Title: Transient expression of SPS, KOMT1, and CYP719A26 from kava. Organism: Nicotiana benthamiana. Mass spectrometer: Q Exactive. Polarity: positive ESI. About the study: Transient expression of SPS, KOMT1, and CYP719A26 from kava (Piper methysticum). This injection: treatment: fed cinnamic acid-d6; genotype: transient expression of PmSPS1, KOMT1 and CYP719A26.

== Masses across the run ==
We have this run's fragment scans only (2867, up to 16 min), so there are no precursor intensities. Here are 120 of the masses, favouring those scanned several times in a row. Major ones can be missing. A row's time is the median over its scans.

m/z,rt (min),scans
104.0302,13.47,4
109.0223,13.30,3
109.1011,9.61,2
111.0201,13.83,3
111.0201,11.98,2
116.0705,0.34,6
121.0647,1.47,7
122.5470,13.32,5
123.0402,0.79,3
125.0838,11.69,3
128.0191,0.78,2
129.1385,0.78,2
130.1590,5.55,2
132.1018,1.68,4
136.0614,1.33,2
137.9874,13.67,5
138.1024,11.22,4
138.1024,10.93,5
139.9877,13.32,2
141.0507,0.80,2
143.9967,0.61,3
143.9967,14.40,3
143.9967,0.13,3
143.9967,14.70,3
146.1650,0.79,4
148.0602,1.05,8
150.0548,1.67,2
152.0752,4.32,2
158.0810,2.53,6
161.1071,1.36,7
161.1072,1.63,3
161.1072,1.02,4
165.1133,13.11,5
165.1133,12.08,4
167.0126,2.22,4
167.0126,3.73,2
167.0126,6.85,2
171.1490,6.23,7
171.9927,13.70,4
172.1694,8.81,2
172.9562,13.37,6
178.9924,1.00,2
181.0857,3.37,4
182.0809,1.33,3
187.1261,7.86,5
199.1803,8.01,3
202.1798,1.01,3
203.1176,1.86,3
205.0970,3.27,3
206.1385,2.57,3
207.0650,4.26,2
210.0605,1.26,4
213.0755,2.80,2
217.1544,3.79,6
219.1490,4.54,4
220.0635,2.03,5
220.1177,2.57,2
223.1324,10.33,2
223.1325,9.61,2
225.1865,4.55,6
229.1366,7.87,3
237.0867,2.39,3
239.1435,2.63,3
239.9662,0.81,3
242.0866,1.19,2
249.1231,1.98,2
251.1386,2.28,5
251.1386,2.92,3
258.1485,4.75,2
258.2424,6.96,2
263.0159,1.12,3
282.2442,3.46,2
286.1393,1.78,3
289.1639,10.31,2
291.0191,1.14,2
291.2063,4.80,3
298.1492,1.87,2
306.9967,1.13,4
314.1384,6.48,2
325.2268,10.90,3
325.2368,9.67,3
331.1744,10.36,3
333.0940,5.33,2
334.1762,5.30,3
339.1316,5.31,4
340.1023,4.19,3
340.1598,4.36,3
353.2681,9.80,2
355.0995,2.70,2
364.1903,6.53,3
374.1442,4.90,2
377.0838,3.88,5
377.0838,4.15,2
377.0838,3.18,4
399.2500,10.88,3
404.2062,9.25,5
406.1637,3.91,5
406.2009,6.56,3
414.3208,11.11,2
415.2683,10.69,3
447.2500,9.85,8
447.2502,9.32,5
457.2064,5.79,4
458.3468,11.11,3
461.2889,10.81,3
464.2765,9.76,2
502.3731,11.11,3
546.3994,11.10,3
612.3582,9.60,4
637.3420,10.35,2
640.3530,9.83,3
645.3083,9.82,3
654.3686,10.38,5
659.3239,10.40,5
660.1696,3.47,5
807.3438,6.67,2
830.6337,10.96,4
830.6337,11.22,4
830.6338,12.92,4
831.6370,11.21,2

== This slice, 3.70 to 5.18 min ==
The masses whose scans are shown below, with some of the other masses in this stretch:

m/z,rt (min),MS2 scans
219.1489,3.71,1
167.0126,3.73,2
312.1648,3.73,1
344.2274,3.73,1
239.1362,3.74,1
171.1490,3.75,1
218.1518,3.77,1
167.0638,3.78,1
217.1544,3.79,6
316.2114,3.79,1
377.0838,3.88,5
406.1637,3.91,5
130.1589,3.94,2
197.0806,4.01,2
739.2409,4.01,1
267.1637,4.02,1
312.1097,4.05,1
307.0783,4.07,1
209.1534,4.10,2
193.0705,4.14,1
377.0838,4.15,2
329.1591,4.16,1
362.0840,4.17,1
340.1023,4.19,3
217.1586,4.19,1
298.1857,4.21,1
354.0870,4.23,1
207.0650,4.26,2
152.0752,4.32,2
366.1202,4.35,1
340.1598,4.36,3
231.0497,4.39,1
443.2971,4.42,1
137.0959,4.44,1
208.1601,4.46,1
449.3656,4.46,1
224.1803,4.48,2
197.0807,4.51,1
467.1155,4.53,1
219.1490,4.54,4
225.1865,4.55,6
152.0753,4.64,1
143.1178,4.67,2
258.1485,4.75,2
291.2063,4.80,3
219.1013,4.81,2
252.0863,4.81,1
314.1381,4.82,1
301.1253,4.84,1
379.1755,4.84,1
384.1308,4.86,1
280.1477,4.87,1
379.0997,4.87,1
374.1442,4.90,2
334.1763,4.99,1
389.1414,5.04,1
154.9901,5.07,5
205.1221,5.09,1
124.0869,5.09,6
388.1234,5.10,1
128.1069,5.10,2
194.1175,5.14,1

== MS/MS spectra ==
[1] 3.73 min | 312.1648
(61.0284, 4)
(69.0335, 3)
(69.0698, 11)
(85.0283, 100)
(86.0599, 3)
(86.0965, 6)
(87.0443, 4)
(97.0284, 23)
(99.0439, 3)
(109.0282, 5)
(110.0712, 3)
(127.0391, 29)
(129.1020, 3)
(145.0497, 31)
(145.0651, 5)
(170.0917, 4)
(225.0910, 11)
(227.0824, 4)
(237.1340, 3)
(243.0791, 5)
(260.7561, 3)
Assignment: Ion C12H26NO8+, likely [M+NH4]+ of C12H22O8; structure open. Estimated probability 0.95.
Peak assignments: 61.0284 = C2H5O2+; 69.0698 = C5H9+; 85.0283 = C4H5O2+; 97.0284 = C5H5O2+; 109.0282 = C6H5O2+; 127.0391 = C6H7O3+; 145.0497 = C6H9O4+; 145.0651 = C10H9O+

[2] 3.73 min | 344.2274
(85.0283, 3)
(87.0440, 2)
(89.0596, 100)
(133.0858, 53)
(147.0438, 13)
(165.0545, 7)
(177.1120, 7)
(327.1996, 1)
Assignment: Best structure, with high confidence: heptaethylene glycol, OCCOCCOCCOCCOCCOCCOCCO (C14H30O8, [M+NH4]+). Estimated probability 0.93.
Chance of each structure for C14H30O8 [M+NH4]+: 0.93 heptaethylene glycol, OCCOCCOCCOCCOCCOCCOCCO; 0.07 other
Peak assignments: 89.0596 = C4H9O2+ from *CCOCCO; 133.0858 = C6H13O3+ from *CCOCCOCCO; 147.0438 = C9H7O2+; 165.0545 = C9H9O3+; 177.1120 = C8H17O4+ from *CCOCCOCCOCCO

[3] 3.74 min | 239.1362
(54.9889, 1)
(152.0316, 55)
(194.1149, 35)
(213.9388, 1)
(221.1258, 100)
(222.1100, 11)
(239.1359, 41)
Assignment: Ion C10H20N2NaO3+, likely [M+Na]+ of C10H20N2O3; structure open. Estimated probability 0.99.
Chance of each structure for C10H20N2O3 [M+Na]+: 0.05 5-amino-5-oxo-2-(pentylamino)pentanoic acid, CCCCCNC(CCC(N)=O)C(=O)O; 0.03 5-amino-2-(3-methylbutylamino)-5-oxopentanoic acid, CC(C)CCNC(CCC(N)=O)C(=O)O; 0.03 5-amino-5-oxo-2-(pentan-2-ylamino)pentanoic acid, CCCC(C)NC(CCC(N)=O)C(=O)O; 0.89 other
Peak assignments: 152.0316 = C5H7NNaO3+ (C5H13N lost); 194.1149 = C9H17NNaO2+ (CH3NO lost); 221.1258 = C10H18N2NaO2+ (H2O lost); 222.1100 = C10H17NNaO3+ (NH3 lost); 239.1359 = C10H20N2NaO3+ (precursor)

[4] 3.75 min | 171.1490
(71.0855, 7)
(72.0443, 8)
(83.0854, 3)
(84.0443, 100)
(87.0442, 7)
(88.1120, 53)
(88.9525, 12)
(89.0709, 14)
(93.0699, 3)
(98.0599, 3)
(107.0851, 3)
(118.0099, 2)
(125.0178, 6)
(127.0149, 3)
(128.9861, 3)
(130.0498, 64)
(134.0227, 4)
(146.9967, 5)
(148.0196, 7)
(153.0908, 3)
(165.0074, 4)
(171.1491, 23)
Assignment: Best ion formula, uncertain: C9H19N2O+. Possibly formed in the source. Estimated probability 0.81.
Peak assignments: 71.0855 = C5H11+; 72.0443 = C3H6NO+ (C6H13N lost); 84.0443 = C4H6NO+ (C5H13N lost); 88.1120 = C5H14N+ (C4H5NO lost); 89.0709 = C3H9N2O+ (C6H10 lost); 171.1491 = C9H19N2O+ (precursor)

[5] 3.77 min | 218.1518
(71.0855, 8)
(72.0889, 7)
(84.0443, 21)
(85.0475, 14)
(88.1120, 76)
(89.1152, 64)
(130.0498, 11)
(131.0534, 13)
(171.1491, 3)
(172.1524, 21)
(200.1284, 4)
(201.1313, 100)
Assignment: Low-mass fragments fit 130.0498 C5H8NO3+, 88.1120 C5H14N+, 84.0443 C4H6NO+, 71.0855 C5H11+. Often a marker: 84.0443 (glutamate or glutamine fragment); isomers are possible. No formula scored well. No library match.

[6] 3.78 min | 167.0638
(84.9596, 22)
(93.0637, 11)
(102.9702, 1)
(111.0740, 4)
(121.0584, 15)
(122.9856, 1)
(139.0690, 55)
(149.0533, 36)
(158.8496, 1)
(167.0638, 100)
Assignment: Losses from the precursor: H2O to 149.0533, CO to 139.0690, CH2O2 to 121.0584, C2H2O3 to 93.0637. No formula scored well. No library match.

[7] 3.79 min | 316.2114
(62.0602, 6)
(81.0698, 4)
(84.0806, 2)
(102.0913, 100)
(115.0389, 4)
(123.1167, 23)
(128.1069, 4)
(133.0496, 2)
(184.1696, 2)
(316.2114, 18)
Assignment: Ion C16H30NO5+, likely [M+H]+ of C16H29NO5; structure open. Estimated probability 0.91.
Chance of each structure for C16H29NO5 [M+H]+: 0.11 COC(=O)CCC(=O)OCCN1C(C)(C)CC(O)CC1(C)C; 0.03 CC1(C)CC(OC(=O)CCCC(=O)O)CC(C)(C)N1CCO (in silico); 0.03 COC(=O)CCC(=O)OC1CC(C)(C)N(CCO)C(C)(C)C1 (in silico); 0.83 other
Peak assignments: 62.0602 = C2H8NO+; 81.0698 = C6H9+; 102.0913 = C5H12NO+; 123.1167 = C9H15+; 316.2114 = C16H30NO5+ (precursor)

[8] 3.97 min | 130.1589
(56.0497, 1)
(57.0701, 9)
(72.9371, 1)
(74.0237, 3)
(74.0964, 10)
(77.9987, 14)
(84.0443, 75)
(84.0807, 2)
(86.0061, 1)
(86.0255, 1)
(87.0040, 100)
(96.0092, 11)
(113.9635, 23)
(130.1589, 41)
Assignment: Composition C8H20N+; not identified further. Much of the strong signal is not assigned to this ion.

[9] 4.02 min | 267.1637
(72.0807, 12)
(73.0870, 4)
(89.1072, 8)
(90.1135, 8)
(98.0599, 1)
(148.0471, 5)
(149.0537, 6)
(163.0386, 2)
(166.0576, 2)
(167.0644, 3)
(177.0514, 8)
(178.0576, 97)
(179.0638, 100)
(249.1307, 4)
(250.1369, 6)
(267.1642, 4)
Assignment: Low-mass fragments fit 89.1072 C4H13N2+, 72.0807 C4H10N+. No formula scored well. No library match.

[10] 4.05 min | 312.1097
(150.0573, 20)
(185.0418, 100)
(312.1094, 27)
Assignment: Best ion formula, uncertain: C9H25NNaO5P2+.

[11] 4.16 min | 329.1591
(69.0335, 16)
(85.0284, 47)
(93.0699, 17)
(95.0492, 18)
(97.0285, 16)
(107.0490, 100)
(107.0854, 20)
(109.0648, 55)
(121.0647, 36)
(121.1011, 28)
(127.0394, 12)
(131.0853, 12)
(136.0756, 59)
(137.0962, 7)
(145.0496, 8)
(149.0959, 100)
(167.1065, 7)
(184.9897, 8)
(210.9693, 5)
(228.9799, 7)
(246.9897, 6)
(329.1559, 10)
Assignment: Ion C16H25O7+, likely [M+H]+ of C16H24O7; structure open. Estimated probability 0.76.
Peak assignments: 69.0335 = C4H5O+; 85.0284 = C4H5O2+; 93.0699 = C7H9+; 95.0492 = C6H7O+; 97.0285 = C5H5O2+; 107.0490 = C7H7O+; 107.0854 = C8H11+; 109.0648 = C7H9O+; 121.0647 = C8H9O+; 121.1011 = C9H13+; 127.0394 = C6H7O3+; 131.0853 = C10H11+; 137.0962 = C9H13O+; 145.0496 = C6H9O4+; 149.0959 = C10H13O+; 167.1065 = C10H15O2+; 329.1559 = C16H25O7+ (precursor)

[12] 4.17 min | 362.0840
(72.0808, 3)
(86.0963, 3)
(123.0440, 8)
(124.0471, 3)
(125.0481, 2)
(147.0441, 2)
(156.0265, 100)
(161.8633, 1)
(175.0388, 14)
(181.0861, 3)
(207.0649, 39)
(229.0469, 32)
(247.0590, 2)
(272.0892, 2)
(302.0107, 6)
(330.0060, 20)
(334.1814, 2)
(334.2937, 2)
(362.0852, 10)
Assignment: Best ion formula, uncertain: C15H17NNaO8+. Estimated probability 0.73.
Peak assignments: 123.0440 = C7H7O2+; 156.0265 = C4H7NNaO4+; 175.0388 = C10H7O3+; 207.0649 = C11H11O4+; 229.0469 = C11H10NaO4+; 362.0852 = C15H17NNaO8+ (precursor)

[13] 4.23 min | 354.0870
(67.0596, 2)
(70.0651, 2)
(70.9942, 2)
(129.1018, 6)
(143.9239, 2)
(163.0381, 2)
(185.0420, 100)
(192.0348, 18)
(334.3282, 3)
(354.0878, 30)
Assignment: Losses from the precursor: C6H10O5 to 192.0348. Low-mass fragments fit 129.1018 C6H13N2O+. No formula scored well. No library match.

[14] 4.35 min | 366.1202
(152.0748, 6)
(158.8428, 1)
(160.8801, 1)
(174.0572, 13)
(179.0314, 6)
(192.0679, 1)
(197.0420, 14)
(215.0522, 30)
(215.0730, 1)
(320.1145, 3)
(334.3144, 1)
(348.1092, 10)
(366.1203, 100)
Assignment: Losses from the precursor: H2O to 348.1092, CH2O2 to 320.1145. Formula candidates: C12H27NNaO6P2+, score 0.17. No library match.

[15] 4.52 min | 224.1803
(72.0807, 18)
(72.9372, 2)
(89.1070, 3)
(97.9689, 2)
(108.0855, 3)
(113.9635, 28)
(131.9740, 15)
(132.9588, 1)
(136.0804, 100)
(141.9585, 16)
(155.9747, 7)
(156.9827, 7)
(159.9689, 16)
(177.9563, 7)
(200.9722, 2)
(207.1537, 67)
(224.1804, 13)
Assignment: Losses from the precursor: NH3 to 207.1537. No formula scored well. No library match.

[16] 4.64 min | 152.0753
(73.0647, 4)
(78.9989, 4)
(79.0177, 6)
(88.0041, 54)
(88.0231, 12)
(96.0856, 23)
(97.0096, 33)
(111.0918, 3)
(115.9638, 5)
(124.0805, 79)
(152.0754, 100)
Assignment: Losses from the precursor: CO to 124.0805. No formula scored well. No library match.

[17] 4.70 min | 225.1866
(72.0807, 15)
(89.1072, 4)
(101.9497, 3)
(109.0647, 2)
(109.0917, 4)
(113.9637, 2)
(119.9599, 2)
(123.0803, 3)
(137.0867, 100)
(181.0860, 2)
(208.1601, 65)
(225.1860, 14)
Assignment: Losses from the precursor: NH3 to 208.1601. No formula scored well. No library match.

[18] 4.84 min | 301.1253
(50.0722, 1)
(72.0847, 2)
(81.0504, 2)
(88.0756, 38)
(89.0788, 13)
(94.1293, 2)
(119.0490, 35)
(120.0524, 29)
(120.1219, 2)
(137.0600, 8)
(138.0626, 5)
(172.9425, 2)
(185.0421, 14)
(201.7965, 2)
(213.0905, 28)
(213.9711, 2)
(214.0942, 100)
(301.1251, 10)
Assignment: Low-mass fragments fit 137.0600 C8H9O2+, 88.0756 C4H10NO+. No formula scored well. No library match.

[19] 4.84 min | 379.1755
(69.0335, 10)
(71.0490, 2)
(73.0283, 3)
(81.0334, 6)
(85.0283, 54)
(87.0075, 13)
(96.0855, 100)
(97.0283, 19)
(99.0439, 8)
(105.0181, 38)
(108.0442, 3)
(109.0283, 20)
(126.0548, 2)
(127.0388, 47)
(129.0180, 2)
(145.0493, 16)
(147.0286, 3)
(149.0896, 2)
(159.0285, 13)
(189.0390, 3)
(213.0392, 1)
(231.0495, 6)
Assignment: Low-mass fragments fit 159.0285 C6H7O5+, 145.0493 C6H9O4+, 127.0388 C6H7O3+, 109.0283 C6H5O2+, 105.0181 C3H5O4+, 99.0439 C5H7O2+, 97.0283 C5H5O2+, 87.0075 C3H3O3+, 85.0283 C4H5O2+, 81.0334 C5H5O+, 69.0335 C4H5O+. No formula scored well. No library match.

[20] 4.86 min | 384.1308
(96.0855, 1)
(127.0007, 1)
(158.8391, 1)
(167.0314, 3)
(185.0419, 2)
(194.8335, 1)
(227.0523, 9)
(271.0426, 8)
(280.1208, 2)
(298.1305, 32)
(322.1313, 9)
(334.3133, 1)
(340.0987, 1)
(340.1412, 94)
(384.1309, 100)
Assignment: Losses from the precursor: CO2 to 340.1412, C3H2O3 to 298.1305. Formula candidates: C12H29NNaO7P2+, score 0.52. Top candidate: [M+Na]+ of C12H29NO7P2. If C12H29NNaO7P2+: peaks explained: 340.1412 C11H29NNaO5P2+, 322.1313 C11H27NNaO4P2+, 298.1305 C9H27NNaO4P2+. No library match.

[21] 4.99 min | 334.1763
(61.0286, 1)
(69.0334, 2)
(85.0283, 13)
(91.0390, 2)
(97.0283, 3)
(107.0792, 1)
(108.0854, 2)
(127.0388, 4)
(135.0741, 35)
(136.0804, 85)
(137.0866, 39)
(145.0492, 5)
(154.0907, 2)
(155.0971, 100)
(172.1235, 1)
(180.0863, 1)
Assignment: Low-mass fragments fit 145.0492 C6H9O4+, 85.0283 C4H5O2+. No formula scored well. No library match.

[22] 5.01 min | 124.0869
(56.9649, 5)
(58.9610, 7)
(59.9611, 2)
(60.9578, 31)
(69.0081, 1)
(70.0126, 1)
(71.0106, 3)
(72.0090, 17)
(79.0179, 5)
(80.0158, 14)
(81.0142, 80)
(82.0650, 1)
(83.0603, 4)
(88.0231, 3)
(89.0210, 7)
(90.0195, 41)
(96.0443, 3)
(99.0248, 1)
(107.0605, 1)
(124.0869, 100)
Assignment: Low-mass fragments fit 83.0603 C4H7N2+. No formula scored well. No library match.

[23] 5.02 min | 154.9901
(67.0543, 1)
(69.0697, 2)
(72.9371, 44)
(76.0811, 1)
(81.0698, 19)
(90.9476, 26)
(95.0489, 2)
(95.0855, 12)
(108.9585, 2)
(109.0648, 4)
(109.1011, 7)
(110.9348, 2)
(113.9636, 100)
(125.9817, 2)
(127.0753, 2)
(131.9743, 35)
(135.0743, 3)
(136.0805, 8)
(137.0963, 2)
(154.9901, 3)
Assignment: Reads as inorganic or metal-containing ion. Estimated probability 0.80.

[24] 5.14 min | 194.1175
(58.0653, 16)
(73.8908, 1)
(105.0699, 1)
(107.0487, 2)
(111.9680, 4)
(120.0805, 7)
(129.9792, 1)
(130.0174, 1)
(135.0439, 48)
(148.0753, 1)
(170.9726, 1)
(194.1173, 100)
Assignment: Tentatively (4-carboxyphenyl)methyl-trimethylazanium, C[N+](C)(C)Cc1ccc(C(=O)O)cc1 or a related isomer (C11H16NO2, [M]+). Estimated probability 0.52.
Chance of each structure for C11H16NO2 [M]+: 0.35 (4-carboxyphenyl)methyl-trimethylazanium, C[N+](C)(C)Cc1ccc(C(=O)O)cc1; 0.06 (3-carboxyphenyl)methyl-trimethylazanium, C[N+](C)(C)Cc1cccc(C(=O)O)c1; 0.59 other
Peak assignments: 58.0653 = C3H8N+; 120.0805 = C8H10N+ (C3H6O2 lost); 135.0439 = C8H7O2+ (C3H9N lost); 194.1173 = C11H16NO2+ (precursor)

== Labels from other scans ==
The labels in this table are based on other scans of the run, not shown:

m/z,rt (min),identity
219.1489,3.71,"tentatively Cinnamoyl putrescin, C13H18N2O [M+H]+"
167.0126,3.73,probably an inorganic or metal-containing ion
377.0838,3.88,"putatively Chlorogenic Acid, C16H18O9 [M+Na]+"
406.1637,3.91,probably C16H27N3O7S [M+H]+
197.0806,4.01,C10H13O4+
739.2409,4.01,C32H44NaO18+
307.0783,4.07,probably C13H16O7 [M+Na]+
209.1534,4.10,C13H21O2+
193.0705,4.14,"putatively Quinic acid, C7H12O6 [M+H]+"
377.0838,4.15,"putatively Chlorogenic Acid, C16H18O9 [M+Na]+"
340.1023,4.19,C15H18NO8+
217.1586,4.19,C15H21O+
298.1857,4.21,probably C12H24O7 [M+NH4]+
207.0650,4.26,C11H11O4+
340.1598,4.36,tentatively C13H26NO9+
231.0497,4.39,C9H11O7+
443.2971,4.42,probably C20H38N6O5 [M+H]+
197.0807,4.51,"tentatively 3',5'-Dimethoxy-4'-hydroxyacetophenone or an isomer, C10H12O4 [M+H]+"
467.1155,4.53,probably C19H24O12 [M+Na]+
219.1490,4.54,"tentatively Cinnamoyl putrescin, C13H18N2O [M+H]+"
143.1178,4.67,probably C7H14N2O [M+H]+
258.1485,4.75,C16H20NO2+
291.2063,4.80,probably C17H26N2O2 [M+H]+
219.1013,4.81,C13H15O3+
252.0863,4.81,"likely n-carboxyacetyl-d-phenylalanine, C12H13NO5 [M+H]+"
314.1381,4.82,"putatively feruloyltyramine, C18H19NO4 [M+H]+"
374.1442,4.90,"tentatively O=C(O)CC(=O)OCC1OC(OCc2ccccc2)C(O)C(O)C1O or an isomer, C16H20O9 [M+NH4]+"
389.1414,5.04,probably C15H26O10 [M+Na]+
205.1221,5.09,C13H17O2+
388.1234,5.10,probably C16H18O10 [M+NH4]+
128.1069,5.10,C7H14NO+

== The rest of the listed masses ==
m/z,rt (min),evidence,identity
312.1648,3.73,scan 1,probably C12H22O8 [M+NH4]+
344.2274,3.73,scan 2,"heptaethylene glycol, C14H30O8 [M+NH4]+, usually a lab contaminant"
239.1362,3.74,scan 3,probably C10H20N2O3 [M+Na]+
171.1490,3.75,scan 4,tentatively C9H19N2O+
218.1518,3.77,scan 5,not assigned
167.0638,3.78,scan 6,not assigned
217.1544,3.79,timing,probably [M+H]+ of the molecule that gives 239.1362 (C10H20N2O3)
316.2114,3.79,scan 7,probably C16H29NO5 [M+H]+
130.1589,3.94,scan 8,probably C8H20N+ (the spectrum may be mixed)
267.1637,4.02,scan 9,not assigned
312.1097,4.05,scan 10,tentatively C9H25NNaO5P2+
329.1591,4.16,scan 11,probably C16H24O7 [M+H]+
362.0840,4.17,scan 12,tentatively C15H17NNaO8+
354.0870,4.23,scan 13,not assigned
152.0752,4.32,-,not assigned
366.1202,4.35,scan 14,not assigned
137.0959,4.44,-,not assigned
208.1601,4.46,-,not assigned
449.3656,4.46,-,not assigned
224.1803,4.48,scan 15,not assigned
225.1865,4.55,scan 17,not assigned
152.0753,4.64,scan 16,not assigned
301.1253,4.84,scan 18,not assigned
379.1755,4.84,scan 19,not assigned
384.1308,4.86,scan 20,not assigned
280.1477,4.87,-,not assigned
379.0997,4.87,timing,probably [M+Na]+ of the molecule that gives 374.1442 (tentatively O=C(O)CC(=O)OCC1OC(OCc2ccccc2)C(O)C(O)C1O or an isomer)
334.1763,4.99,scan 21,not assigned
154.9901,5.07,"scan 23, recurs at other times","probably an inorganic or metal-containing ion (perhaps background, or a peak's tail)"
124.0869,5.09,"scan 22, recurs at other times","not assigned (perhaps background, or a peak's tail)"
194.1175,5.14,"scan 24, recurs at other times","tentatively (4-carboxyphenyl)methyl-trimethylazanium or an isomer, C11H16NO2 [M]+, usually a lab contaminant (perhaps background, or a peak's tail)"

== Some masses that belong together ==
- At 3.74 min, 2 masses probably come from one molecule, C10H20N2O3: 239.1362 [M+Na]+ and 217.1544 [M+H]+.
- At 4.90 min, 2 masses probably come from one molecule, tentatively O=C(O)CC(=O)OCC1OC(OCc2ccccc2)C(O)C(O)C1O or an isomer (C16H20O9): 374.1442 [M+NH4]+ and 379.0997 [M+Na]+.